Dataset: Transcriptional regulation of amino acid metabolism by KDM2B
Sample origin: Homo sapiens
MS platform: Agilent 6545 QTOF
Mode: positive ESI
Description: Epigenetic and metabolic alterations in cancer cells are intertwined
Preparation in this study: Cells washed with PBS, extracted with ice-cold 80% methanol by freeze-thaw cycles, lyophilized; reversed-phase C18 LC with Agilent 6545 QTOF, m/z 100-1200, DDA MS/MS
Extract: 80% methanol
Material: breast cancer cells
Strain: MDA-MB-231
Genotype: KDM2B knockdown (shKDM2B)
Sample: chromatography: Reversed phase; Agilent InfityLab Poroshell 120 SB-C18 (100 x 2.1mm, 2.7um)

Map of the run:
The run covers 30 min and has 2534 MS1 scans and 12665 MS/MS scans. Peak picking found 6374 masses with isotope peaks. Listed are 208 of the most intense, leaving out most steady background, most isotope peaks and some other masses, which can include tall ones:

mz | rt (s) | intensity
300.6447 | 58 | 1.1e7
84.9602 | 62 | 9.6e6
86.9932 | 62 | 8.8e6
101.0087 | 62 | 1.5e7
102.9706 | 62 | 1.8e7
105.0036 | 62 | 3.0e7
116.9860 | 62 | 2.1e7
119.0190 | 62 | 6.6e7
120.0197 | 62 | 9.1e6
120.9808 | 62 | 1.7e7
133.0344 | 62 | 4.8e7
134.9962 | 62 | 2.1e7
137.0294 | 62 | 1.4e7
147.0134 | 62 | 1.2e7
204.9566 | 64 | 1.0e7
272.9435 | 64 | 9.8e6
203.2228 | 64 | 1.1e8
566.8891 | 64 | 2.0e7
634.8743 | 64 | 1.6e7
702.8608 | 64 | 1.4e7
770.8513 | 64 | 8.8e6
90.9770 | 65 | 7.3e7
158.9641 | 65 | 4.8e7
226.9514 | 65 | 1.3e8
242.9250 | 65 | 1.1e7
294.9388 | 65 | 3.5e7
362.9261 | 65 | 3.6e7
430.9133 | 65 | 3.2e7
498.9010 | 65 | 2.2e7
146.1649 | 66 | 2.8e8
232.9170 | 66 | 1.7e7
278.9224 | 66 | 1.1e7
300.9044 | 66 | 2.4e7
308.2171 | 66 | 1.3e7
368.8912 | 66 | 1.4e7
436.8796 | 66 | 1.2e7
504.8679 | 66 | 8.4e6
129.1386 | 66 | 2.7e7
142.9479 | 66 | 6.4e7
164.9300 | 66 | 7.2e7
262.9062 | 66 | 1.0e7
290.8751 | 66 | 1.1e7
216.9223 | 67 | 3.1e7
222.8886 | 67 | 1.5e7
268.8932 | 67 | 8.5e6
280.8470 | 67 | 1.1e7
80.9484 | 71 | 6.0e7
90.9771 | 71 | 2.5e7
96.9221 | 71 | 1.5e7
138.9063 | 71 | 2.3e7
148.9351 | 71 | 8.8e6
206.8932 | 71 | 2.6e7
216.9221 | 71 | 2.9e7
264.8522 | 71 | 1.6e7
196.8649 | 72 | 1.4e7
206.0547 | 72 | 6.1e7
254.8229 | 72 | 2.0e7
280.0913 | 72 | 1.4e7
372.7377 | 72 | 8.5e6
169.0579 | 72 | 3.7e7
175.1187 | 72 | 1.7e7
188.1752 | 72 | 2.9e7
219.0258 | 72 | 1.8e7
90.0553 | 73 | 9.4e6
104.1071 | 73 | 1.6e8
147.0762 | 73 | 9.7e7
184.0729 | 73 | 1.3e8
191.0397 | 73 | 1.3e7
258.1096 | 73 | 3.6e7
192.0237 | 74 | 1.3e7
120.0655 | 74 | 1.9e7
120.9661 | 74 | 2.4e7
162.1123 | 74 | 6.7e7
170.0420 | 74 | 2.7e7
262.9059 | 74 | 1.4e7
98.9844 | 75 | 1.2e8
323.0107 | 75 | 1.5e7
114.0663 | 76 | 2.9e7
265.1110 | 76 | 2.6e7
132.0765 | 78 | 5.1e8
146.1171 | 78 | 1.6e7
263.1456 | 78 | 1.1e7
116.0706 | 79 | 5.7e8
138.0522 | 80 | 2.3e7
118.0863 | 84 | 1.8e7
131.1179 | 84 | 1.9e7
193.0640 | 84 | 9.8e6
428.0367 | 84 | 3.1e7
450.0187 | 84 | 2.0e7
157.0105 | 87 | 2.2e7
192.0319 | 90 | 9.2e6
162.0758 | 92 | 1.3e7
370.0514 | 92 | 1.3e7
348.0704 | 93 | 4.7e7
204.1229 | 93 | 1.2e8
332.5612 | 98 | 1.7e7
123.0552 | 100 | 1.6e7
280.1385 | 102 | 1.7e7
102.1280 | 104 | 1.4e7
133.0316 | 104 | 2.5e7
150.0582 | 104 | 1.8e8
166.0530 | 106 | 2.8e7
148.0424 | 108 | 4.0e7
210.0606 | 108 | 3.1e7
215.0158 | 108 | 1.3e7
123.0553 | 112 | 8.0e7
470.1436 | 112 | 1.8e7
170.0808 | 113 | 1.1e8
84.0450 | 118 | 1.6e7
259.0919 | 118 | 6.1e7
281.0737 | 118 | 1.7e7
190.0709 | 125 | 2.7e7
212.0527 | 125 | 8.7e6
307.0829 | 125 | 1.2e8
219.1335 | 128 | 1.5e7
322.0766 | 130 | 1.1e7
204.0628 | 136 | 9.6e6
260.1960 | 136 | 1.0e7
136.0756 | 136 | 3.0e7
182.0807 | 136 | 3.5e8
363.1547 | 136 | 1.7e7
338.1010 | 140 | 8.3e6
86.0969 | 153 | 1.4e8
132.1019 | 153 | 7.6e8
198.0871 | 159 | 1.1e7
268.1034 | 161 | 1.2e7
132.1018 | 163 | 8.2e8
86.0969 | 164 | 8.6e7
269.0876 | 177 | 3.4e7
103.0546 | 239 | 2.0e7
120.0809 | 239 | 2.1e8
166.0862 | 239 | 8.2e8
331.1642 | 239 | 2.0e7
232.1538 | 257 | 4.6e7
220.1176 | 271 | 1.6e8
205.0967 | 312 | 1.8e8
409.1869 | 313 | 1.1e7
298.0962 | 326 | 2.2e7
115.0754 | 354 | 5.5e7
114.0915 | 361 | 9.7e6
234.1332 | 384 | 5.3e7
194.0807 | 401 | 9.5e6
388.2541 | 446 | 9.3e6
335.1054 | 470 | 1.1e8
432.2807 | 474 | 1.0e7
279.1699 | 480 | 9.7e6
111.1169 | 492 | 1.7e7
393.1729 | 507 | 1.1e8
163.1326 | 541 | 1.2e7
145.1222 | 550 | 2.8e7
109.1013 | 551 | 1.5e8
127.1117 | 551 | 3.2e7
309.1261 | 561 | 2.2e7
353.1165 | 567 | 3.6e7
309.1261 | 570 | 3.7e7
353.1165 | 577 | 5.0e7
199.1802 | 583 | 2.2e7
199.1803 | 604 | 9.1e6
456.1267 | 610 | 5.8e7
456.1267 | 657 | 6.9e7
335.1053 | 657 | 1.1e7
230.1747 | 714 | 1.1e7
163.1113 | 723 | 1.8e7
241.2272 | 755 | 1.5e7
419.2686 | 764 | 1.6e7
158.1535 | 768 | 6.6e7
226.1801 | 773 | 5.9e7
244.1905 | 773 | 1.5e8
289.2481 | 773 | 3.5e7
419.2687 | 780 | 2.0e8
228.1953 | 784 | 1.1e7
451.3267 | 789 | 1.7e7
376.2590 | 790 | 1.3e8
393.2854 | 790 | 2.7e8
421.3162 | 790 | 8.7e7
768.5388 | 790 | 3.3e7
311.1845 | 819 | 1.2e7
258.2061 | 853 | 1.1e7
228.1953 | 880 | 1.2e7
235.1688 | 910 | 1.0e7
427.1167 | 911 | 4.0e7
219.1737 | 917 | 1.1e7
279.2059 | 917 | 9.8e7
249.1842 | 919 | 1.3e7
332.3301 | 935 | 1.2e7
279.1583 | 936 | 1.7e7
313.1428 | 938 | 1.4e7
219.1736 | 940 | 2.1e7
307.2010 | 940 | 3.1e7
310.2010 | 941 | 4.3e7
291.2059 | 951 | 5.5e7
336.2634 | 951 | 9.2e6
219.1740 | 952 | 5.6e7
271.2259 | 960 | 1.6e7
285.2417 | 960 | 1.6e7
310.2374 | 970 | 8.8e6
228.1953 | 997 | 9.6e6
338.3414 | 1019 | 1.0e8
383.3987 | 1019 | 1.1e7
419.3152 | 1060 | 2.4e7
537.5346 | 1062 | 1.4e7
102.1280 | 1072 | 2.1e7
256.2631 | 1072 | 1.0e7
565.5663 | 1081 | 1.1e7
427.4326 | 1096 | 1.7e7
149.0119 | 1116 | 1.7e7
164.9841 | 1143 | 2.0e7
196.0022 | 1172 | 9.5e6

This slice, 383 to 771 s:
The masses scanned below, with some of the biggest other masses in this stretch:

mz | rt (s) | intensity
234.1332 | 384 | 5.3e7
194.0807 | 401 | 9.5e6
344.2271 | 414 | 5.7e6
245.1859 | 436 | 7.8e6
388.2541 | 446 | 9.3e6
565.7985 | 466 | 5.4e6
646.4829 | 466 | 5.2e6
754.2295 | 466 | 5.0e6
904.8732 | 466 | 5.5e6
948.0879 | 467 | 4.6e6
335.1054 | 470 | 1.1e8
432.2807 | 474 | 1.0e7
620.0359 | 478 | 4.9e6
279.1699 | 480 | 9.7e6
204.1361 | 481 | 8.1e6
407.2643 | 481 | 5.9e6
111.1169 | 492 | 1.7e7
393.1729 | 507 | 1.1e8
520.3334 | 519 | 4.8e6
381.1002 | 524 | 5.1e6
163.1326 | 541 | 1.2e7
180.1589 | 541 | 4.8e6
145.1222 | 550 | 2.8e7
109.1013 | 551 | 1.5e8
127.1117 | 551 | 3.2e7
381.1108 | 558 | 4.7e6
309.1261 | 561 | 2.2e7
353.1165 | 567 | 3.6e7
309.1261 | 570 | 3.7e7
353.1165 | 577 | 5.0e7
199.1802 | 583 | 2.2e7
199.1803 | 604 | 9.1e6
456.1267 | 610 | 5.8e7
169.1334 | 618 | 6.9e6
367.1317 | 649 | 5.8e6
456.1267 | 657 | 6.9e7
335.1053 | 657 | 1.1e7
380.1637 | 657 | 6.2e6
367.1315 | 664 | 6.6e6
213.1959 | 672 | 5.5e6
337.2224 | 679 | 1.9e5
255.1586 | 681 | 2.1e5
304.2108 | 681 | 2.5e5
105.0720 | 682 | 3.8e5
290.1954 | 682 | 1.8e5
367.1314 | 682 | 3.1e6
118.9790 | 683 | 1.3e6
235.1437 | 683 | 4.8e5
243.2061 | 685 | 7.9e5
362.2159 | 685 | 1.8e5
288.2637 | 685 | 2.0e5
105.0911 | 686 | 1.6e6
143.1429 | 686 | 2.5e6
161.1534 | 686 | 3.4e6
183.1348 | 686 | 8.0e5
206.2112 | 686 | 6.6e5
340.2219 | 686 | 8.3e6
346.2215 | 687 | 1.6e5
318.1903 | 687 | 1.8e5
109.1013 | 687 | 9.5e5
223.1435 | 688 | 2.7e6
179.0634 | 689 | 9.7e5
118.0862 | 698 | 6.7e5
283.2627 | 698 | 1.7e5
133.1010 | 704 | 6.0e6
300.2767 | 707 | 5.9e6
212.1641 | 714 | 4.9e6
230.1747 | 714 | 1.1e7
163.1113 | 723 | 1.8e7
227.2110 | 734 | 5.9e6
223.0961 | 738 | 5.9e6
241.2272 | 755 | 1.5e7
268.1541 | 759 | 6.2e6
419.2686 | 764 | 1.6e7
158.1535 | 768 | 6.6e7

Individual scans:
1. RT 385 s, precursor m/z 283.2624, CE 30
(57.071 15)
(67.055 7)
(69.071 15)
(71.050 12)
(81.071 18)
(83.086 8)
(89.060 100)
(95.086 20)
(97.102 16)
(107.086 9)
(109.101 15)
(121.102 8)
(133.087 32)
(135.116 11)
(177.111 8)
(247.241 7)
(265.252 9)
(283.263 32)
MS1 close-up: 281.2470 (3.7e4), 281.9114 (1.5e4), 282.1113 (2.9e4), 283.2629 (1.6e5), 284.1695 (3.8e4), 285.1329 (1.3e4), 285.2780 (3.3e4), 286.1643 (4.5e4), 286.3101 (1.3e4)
Ion formula C18H35O2+; adduct and structure open.
Assigned peaks: 283.263 = C18H35O2+ precursor | 121.102 = C9H13+ | 109.101 = C8H13+ | 107.086 = C8H11+ | 97.102 = C7H13+ | 95.086 = C7H11+ | 83.086 = C6H11+ | 81.071 = C6H9+ | 71.050 = C4H7O+ | 69.071 = C5H9+ | 67.055 = C5H7+ | 57.071 = C4H9+

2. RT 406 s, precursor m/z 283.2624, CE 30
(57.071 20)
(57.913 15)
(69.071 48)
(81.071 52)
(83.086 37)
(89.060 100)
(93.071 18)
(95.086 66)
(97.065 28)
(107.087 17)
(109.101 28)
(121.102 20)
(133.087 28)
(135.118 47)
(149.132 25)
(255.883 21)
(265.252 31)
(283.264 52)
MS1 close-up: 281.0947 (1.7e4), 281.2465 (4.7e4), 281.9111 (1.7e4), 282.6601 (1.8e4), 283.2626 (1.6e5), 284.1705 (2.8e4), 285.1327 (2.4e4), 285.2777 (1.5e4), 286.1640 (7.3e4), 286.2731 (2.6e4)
Ion formula C18H35O2+; adduct and structure open.
Assigned peaks: 283.264 = C18H35O2+ precursor | 135.118 = C10H15+ | 121.102 = C9H13+ | 109.101 = C8H13+ | 97.065 = C6H9O+ | 95.086 = C7H11+ | 93.071 = C7H9+ | 83.086 = C6H11+ | 81.071 = C6H9+ | 69.071 = C5H9+ | 57.071 = C4H9+

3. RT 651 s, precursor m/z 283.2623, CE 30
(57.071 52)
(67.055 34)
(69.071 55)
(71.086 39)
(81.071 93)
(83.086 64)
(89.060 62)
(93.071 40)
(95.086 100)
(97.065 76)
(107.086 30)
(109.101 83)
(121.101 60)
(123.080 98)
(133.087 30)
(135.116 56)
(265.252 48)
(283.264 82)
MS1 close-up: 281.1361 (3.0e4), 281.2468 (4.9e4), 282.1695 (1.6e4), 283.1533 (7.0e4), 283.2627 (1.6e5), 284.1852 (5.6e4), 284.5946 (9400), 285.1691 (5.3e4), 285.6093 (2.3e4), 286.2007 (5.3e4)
C18H35O2+; most likely C18H34O2 as [M+H]+. No structure assigned.
Assigned peaks: 283.264 = C18H35O2+ precursor | 123.080 = C8H11O+ | 121.101 = C9H13+ | 109.101 = C8H13+ | 107.086 = C8H11+ | 97.065 = C6H9O+ | 95.086 = C7H11+ | 93.071 = C7H9+ | 83.086 = C6H11+ | 81.071 = C6H9+ | 71.086 = C5H11+ | 69.071 = C5H9+ | 67.055 = C5H7+ | 57.071 = C4H9+

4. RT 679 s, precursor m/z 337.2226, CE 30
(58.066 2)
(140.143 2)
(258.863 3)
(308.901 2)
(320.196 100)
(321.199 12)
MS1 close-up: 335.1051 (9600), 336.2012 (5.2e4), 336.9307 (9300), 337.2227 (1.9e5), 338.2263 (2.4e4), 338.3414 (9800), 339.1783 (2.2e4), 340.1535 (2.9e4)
Best ion formula, uncertain: C17H29N4O3+. This ion alone may not settle the call.

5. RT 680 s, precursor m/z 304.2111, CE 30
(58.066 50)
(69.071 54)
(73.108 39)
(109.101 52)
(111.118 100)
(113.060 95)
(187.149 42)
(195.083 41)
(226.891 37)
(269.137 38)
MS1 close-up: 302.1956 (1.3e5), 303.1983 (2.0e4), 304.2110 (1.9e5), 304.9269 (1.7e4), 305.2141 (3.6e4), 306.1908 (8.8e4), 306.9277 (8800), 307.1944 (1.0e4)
Best ion formula, uncertain: C15H30NO5+.
Assigned peaks: 187.149 = C14H19+ | 113.060 = C6H9O2+ | 111.118 = C8H15+ | 109.101 = C8H13+ | 69.071 = C5H9+ | 58.066 = C3H8N+
Ranked candidates for C15H29NO5 [M+H]+: CCC(C)(CC(C)(C)C(=O)OCCO)C(=O)OCCCN: 0.12 | something else: 0.88

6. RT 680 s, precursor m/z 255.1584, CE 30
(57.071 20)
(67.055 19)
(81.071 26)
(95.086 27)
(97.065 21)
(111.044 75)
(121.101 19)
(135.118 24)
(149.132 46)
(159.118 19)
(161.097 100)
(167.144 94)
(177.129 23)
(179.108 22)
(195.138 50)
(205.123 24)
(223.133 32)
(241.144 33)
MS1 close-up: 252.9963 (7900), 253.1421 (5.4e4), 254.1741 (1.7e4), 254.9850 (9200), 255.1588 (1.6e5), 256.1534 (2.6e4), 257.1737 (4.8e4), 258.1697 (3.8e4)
Ion formula C14H23O4+; adduct and structure open.
Assigned peaks: 241.144 = C13H21O4+ (CH2 lost) | 223.133 = C13H19O3+ (CH4O lost) | 205.123 = C13H17O2+ | 177.129 = C12H17O+ (C2H6O3 lost) | 167.144 = C11H19O+ (C3H4O3 lost) | 161.097 = C11H13O+ | 159.118 = C12H15+ | 135.118 = C10H15+ | 121.101 = C9H13+ | 111.044 = C6H7O2+ | 97.065 = C6H9O+ | 95.086 = C7H11+ | 81.071 = C6H9+ | 67.055 = C5H7+ | 57.071 = C4H9+

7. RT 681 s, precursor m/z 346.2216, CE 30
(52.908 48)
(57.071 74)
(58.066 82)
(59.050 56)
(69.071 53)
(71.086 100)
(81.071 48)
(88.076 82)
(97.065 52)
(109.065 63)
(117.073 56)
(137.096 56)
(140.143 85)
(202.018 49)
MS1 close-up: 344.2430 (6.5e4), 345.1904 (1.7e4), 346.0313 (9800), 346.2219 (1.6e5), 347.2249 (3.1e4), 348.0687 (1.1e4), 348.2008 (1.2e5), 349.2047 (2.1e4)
Best ion formula, uncertain: C17H32NO6+.
Assigned peaks: 137.096 = C9H13O+ | 109.065 = C7H9O+ | 97.065 = C6H9O+ | 88.076 = C4H10NO+ | 81.071 = C6H9+ | 71.086 = C5H11+ | 69.071 = C5H9+ | 59.050 = C3H7O+ | 58.066 = C3H8N+ | 57.071 = C4H9+
Ranked candidates for C17H28O6 [M+NH4]+: Cyclohexane-1,2-dicarboxylic mono carboxyisooctyl ester, CC(CCCOC(=O)C1CCCCC1C(=O)O)CCCC(=O)O: 0.25 | MCOCH, CC(CCCC(C)C(=O)O)COC(=O)C1CCCCC1C(=O)O: 0.03 | something else: 0.72

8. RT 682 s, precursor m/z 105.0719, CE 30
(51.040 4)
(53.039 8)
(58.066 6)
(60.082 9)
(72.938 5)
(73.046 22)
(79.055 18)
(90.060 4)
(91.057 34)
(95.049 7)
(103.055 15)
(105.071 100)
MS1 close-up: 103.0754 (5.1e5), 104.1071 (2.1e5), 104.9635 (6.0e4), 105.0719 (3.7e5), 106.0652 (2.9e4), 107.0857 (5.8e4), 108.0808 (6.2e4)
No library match. No formula scored well. Losses from the precursor: CH4O to 73.046, 3 H2O to 51.040. Small ions: 103.055 C8H7+, 79.055 C6H7+.

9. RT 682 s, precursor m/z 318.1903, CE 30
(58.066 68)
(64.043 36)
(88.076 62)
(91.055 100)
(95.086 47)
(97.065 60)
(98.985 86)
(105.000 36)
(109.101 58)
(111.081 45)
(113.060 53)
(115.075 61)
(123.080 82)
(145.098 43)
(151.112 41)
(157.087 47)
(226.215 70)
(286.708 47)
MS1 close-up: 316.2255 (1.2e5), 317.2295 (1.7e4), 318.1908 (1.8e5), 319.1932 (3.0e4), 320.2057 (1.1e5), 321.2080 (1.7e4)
Best ion formula, uncertain: C15H28NO6+. A better scan would help confirm this.
Assigned peaks: 157.087 = C8H13O3+ | 151.112 = C10H15O+ | 123.080 = C8H11O+ | 115.075 = C6H11O2+ | 113.060 = C6H9O2+ | 111.081 = C7H11O+ | 109.101 = C8H13+ | 97.065 = C6H9O+ | 95.086 = C7H11+ | 91.055 = C7H7+ | 88.076 = C4H10NO+ | 58.066 = C3H8N+

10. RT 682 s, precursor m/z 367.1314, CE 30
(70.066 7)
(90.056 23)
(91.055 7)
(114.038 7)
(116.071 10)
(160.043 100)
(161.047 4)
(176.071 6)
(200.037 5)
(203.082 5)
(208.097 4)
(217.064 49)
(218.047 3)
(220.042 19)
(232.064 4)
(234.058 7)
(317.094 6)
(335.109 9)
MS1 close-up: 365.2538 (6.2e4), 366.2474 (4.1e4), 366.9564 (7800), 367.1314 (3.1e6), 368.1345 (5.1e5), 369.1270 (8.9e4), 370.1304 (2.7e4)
[M+H]+ of C17H22N2O5S, probably COC(=O)C(NC(=O)Cc1ccccc1)C1NC(C(=O)O)C(C)(C)S1. Likely class: Carboxylic acids and derivatives.
Assigned peaks: 234.058 = C12H12NO2S+ | 208.097 = C11H14NO3+ (*C(NC(=O)Cc1ccccc1)C(=O)OC) | 203.082 = C11H11N2O2+ | 176.071 = C10H10NO2+ | 160.043 = C6H10NO2S+ (*C1NC(C(=O)O)C(C)(C)S1) | 116.071 = C5H10NO2+ | 114.038 = C5H8NS+ | 91.055 = C7H7+ benzyl/tropylium | 90.056 = C3H8NO2+ | 70.066 = C4H8N+
Ranked candidates for C17H22N2O5S [M+H]+: COC(=O)C(NC(=O)Cc1ccccc1)C1NC(C(=O)O)C(C)(C)S1: 0.72 | something else: 0.28

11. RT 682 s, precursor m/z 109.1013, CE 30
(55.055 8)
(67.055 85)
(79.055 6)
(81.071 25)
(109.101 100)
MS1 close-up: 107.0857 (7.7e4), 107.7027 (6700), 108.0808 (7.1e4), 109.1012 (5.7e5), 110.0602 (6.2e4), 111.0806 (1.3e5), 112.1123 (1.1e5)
Ion formula C8H13+; adduct and structure open.
Assigned peaks: 109.101 = C8H13+ precursor | 81.071 = C6H9+ (C2H4 lost) | 79.055 = C6H7+ (C2H6 lost) | 67.055 = C5H7+ (C3H6 lost) | 55.055 = C4H7+ (C4H6 lost)

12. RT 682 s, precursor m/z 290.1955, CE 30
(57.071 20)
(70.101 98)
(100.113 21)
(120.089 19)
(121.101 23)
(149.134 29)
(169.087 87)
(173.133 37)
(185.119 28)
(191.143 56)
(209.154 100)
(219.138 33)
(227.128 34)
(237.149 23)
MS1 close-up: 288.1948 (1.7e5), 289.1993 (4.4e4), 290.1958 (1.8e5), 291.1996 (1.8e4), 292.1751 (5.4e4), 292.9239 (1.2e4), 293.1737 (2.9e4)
Ion formula C14H28NO5+; adduct and structure open.
Assigned peaks: 237.149 = C14H21O3+ (2 H2O + NH3 lost) | 227.128 = C12H19O4+ | 219.138 = C14H19O2+ | 209.154 = C13H21O2+ | 191.143 = C13H19O+ | 173.133 = C13H17+ | 149.134 = C11H17+ | 121.101 = C9H13+ | 57.071 = C4H9+

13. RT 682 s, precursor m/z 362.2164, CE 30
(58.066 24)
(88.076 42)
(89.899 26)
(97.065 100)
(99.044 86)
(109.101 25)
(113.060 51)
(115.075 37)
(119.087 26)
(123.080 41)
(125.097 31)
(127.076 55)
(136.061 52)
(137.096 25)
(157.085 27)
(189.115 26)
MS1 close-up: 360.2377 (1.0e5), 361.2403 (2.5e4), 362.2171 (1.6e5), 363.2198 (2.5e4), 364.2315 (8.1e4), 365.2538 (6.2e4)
Best ion formula, uncertain: C17H32NO7+.
Assigned peaks: 189.115 = C12H15NO+• | 137.096 = C9H13O+ | 127.076 = C7H11O2+ | 125.097 = C8H13O+ | 123.080 = C8H11O+ | 119.087 = C9H11+ | 115.075 = C6H11O2+ | 113.060 = C6H9O2+ | 109.101 = C8H13+ | 99.044 = C5H7O2+ | 97.065 = C6H9O+

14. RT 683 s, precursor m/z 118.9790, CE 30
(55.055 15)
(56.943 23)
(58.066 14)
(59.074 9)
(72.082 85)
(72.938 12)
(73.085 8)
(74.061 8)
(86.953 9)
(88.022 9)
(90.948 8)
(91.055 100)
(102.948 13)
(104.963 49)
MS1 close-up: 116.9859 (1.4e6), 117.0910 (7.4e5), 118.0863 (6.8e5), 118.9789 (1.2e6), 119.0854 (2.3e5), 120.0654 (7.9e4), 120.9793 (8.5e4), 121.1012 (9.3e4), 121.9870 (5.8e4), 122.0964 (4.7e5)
Likely inorganic or metal-containing ion. A better scan would help confirm this.

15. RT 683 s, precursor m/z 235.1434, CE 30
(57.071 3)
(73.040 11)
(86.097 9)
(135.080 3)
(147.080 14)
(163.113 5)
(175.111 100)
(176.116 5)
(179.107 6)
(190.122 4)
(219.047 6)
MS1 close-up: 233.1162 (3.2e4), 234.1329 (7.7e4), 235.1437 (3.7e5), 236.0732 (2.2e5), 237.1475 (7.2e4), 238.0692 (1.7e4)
C13H19N2O2+; most likely C13H18N2O2 as [M+H]+. No structure assigned.
Assigned peaks: 179.107 = C11H15O2+ (C2H4N2 lost) | 175.111 = C12H15O+ (CH4N2O lost) | 163.113 = C11H15O+ (C2H4N2O lost) | 147.080 = C10H11O+ (C3H8N2O lost) | 86.097 = C5H12N+ | 73.040 = C2H5N2O+

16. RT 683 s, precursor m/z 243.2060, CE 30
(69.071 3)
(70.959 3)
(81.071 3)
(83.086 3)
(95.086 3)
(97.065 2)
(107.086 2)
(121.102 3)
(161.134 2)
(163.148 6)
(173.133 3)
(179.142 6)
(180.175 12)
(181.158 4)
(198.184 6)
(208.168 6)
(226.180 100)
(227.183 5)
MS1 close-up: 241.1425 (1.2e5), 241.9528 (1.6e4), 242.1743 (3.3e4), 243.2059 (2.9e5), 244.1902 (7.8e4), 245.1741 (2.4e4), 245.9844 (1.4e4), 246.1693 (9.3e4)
Best ion formula, uncertain: C13H27N2O2+. This spectrum alone may not be enough to confirm it.

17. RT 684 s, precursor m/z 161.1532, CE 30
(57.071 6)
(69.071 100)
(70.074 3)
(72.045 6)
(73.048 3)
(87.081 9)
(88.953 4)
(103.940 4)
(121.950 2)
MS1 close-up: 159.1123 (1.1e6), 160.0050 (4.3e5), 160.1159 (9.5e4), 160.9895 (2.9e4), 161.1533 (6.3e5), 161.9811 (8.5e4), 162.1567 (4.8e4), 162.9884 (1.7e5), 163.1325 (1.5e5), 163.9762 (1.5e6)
Ion formula C9H21O2+; adduct and structure open. This ion alone may not settle the call.
Assigned peaks: 87.081 = C5H11O+ (C4H10O lost) | 69.071 = C5H9+ | 57.071 = C4H9+

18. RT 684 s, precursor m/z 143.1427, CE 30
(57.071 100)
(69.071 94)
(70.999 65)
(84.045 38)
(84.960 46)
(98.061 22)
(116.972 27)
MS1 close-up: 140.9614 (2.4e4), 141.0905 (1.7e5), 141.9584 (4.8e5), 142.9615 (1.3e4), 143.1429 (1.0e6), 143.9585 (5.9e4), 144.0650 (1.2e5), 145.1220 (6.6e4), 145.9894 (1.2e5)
Ion formula C9H19O+; adduct and structure open.

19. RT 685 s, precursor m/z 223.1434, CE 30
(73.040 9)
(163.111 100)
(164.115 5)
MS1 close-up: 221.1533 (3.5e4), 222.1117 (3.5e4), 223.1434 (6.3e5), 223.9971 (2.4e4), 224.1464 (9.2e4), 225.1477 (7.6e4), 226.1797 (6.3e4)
Best ion formula, uncertain: C12H19N2O2+. This spectrum alone may not be enough to confirm it.

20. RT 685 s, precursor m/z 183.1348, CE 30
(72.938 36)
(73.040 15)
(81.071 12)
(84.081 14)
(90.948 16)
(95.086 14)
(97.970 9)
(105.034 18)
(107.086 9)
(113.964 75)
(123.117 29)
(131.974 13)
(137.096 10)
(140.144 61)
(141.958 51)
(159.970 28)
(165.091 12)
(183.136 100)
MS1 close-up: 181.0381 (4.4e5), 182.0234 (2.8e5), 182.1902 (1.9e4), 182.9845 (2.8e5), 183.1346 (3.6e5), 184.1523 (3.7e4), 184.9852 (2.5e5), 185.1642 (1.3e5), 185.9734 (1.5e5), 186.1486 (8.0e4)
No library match. No formula scored well.

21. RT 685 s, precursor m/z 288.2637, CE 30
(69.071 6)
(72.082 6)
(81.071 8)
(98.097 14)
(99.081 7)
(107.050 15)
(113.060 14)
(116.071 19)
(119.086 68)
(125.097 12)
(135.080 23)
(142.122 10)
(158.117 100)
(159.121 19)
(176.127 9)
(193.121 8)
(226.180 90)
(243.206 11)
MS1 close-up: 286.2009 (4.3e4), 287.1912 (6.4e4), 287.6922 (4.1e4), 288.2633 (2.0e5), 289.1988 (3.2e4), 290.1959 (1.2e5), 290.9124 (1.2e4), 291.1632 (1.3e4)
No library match. No formula scored well. Small ions: 116.071 C5H10NO2+, 99.081 C6H11O+, 98.097 C6H12N+, 81.071 C6H9+.

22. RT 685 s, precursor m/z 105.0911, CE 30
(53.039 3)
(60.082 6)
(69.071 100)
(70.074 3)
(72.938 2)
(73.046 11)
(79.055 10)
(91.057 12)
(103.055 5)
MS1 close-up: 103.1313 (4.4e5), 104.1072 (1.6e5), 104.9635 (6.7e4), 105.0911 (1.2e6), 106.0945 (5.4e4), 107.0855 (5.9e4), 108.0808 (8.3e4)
C5H13O2+; most likely C5H12O2 as [M+H]+. No structure assigned. Likely class: Organooxygen compounds.
Assigned peaks: 69.071 = C5H9+ (2 H2O lost)
Ranked candidates for C5H12O2 [M+H]+: neopentyl glycol, CC(C)(CO)CO: 0.35 | 1,5-Pentanediol, OCCCCCO: 0.06 | CC(O)CC(C)O: 0.03 | 3-methylbutane-1,2-diol, CC(C)C(O)CO: 0.03 | pentane-1,2-diol, CCCC(O)CO: 0.03 | something else: 0.50

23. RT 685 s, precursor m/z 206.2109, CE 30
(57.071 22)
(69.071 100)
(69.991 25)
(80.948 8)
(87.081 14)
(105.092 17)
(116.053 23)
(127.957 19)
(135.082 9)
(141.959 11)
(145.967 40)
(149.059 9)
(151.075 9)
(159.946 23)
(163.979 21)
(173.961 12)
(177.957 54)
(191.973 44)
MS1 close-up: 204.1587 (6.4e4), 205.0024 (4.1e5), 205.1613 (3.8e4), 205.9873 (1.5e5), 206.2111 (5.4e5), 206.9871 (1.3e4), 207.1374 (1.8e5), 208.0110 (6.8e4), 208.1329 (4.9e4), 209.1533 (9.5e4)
C11H28NO2+; most likely C11H24O2 as [M+NH4]+. No structure assigned. Some main peaks are unassigned, so the spectrum may be mixed.

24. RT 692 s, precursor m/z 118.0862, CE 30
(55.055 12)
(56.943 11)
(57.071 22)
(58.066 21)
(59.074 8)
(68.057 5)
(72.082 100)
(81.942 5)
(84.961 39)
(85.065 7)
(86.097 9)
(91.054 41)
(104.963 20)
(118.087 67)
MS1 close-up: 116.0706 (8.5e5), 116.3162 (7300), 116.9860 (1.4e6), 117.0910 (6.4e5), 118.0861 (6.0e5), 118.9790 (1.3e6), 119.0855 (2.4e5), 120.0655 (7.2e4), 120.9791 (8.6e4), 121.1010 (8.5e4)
Ion formula C5H12NO2+; adduct and structure open.
Assigned peaks: 118.087 = C5H12NO2+ precursor | 72.082 = C4H10N+ (CH2O2 lost) | 58.066 = C3H8N+ (C2H4O2 lost) | 57.071 = C4H9+ (CH3NO2 lost) | 55.055 = C4H7+ (CH5NO2 lost)

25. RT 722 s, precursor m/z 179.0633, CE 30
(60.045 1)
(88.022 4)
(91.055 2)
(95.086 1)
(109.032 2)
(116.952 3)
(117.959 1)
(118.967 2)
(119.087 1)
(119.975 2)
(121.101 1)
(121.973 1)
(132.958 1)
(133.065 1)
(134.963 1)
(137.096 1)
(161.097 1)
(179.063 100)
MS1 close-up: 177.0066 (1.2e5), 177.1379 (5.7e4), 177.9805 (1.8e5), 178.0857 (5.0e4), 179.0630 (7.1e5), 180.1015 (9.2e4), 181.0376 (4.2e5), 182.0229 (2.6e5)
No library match. No formula scored well.

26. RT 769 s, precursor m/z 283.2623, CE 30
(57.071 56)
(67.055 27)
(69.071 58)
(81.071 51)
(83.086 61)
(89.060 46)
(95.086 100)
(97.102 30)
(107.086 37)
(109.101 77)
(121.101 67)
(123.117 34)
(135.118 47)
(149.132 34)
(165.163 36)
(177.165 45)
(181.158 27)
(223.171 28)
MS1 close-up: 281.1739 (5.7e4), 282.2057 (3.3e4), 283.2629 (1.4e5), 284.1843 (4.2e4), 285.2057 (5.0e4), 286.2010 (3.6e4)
C18H35O2+; most likely C18H34O2 as [M+H]+. No structure assigned.
Assigned peaks: 181.158 = C12H21O+ | 135.118 = C10H15+ | 123.117 = C9H15+ | 121.101 = C9H13+ | 109.101 = C8H13+ | 107.086 = C8H11+ | 97.102 = C7H13+ | 95.086 = C7H11+ | 83.086 = C6H11+ | 81.071 = C6H9+ | 69.071 = C5H9+ | 67.055 = C5H7+ | 57.071 = C4H9+

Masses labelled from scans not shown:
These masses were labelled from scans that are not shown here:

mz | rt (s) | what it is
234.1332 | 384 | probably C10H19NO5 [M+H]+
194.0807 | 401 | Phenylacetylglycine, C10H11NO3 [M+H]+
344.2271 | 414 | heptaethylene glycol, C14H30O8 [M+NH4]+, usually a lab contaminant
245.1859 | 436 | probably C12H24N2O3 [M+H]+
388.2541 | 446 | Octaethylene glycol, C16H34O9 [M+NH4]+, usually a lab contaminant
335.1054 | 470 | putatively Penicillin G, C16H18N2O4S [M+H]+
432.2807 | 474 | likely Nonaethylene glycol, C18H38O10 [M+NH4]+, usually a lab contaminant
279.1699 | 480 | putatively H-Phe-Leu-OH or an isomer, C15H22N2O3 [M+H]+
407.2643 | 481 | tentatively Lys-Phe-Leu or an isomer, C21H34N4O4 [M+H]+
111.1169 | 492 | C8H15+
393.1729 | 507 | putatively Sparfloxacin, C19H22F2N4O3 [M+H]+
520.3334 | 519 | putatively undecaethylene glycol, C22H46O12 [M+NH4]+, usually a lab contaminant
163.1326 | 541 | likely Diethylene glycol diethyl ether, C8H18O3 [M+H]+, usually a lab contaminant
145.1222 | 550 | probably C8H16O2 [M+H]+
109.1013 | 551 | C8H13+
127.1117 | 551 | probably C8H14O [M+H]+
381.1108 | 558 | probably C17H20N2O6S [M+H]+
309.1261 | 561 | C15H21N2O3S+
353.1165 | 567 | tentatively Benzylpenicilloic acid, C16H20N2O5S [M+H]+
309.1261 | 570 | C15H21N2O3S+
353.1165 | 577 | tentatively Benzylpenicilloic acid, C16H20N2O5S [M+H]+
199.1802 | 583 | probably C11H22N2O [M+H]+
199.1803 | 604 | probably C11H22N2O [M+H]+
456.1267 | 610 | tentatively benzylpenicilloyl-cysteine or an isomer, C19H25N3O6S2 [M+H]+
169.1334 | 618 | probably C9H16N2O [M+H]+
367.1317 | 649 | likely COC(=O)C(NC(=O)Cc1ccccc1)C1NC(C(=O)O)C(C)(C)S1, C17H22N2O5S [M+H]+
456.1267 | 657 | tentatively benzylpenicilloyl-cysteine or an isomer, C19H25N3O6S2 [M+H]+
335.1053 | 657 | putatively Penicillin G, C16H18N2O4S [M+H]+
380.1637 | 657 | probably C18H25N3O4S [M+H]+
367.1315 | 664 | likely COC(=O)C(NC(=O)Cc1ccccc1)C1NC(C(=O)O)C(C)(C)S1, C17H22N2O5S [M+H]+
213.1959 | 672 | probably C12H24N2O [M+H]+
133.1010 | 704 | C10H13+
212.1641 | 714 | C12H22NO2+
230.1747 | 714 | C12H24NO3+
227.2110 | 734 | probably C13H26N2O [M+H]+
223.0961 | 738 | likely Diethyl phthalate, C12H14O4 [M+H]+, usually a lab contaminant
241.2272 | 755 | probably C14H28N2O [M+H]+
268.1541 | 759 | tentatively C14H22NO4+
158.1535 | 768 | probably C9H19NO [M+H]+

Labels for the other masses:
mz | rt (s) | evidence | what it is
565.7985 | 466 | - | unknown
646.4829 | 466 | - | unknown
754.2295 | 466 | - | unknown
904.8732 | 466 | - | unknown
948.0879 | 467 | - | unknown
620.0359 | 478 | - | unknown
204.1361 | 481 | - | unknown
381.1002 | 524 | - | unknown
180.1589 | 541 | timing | probably [M+NH4]+ of the molecule that gives 163.1326 (likely Diethylene glycol diethyl ether), usually a lab contaminant
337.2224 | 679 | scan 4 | tentatively C17H29N4O3+
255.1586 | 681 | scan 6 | C14H23O4+
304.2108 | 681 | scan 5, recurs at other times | tentatively C15H30NO5+ (perhaps background, or a peak's tail)
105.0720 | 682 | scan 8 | unknown
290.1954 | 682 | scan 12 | C14H28NO5+
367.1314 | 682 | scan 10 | likely COC(=O)C(NC(=O)Cc1ccccc1)C1NC(C(=O)O)C(C)(C)S1, C17H22N2O5S [M+H]+
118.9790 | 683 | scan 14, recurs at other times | probably an inorganic or metal-containing ion (perhaps background, or a peak's tail)
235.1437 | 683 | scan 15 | probably C13H18N2O2 [M+H]+
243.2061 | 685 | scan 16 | tentatively C13H27N2O2+
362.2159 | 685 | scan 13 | tentatively C17H32NO7+
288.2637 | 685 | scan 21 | unknown
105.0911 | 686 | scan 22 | probably C5H12O2 [M+H]+
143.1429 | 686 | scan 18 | probably C9H19O+
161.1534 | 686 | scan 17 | probably C9H21O2+
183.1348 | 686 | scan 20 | unknown
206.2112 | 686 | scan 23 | probably C11H24O2 [M+NH4]+ (the spectrum may be mixed)
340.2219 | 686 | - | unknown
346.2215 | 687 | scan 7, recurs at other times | tentatively C17H32NO6+ (perhaps background, or a peak's tail)
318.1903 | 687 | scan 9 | tentatively C15H28NO6+
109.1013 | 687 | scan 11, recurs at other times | C8H13+ (perhaps background, or a peak's tail)
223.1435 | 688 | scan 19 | tentatively C12H19N2O2+
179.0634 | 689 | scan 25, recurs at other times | unknown (perhaps background, or a peak's tail)
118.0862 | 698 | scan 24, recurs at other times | C5H12NO2+ (perhaps background, or a peak's tail)
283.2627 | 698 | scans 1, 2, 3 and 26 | probably C18H34O2 [M+H]+
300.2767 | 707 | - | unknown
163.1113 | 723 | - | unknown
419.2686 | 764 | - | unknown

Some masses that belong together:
- At 541 s, 2 masses probably come from one molecule, likely Diethylene glycol diethyl ether (C8H18O3), usually a lab contaminant: 163.1326 [M+H]+ and 180.1589 [M+NH4]+.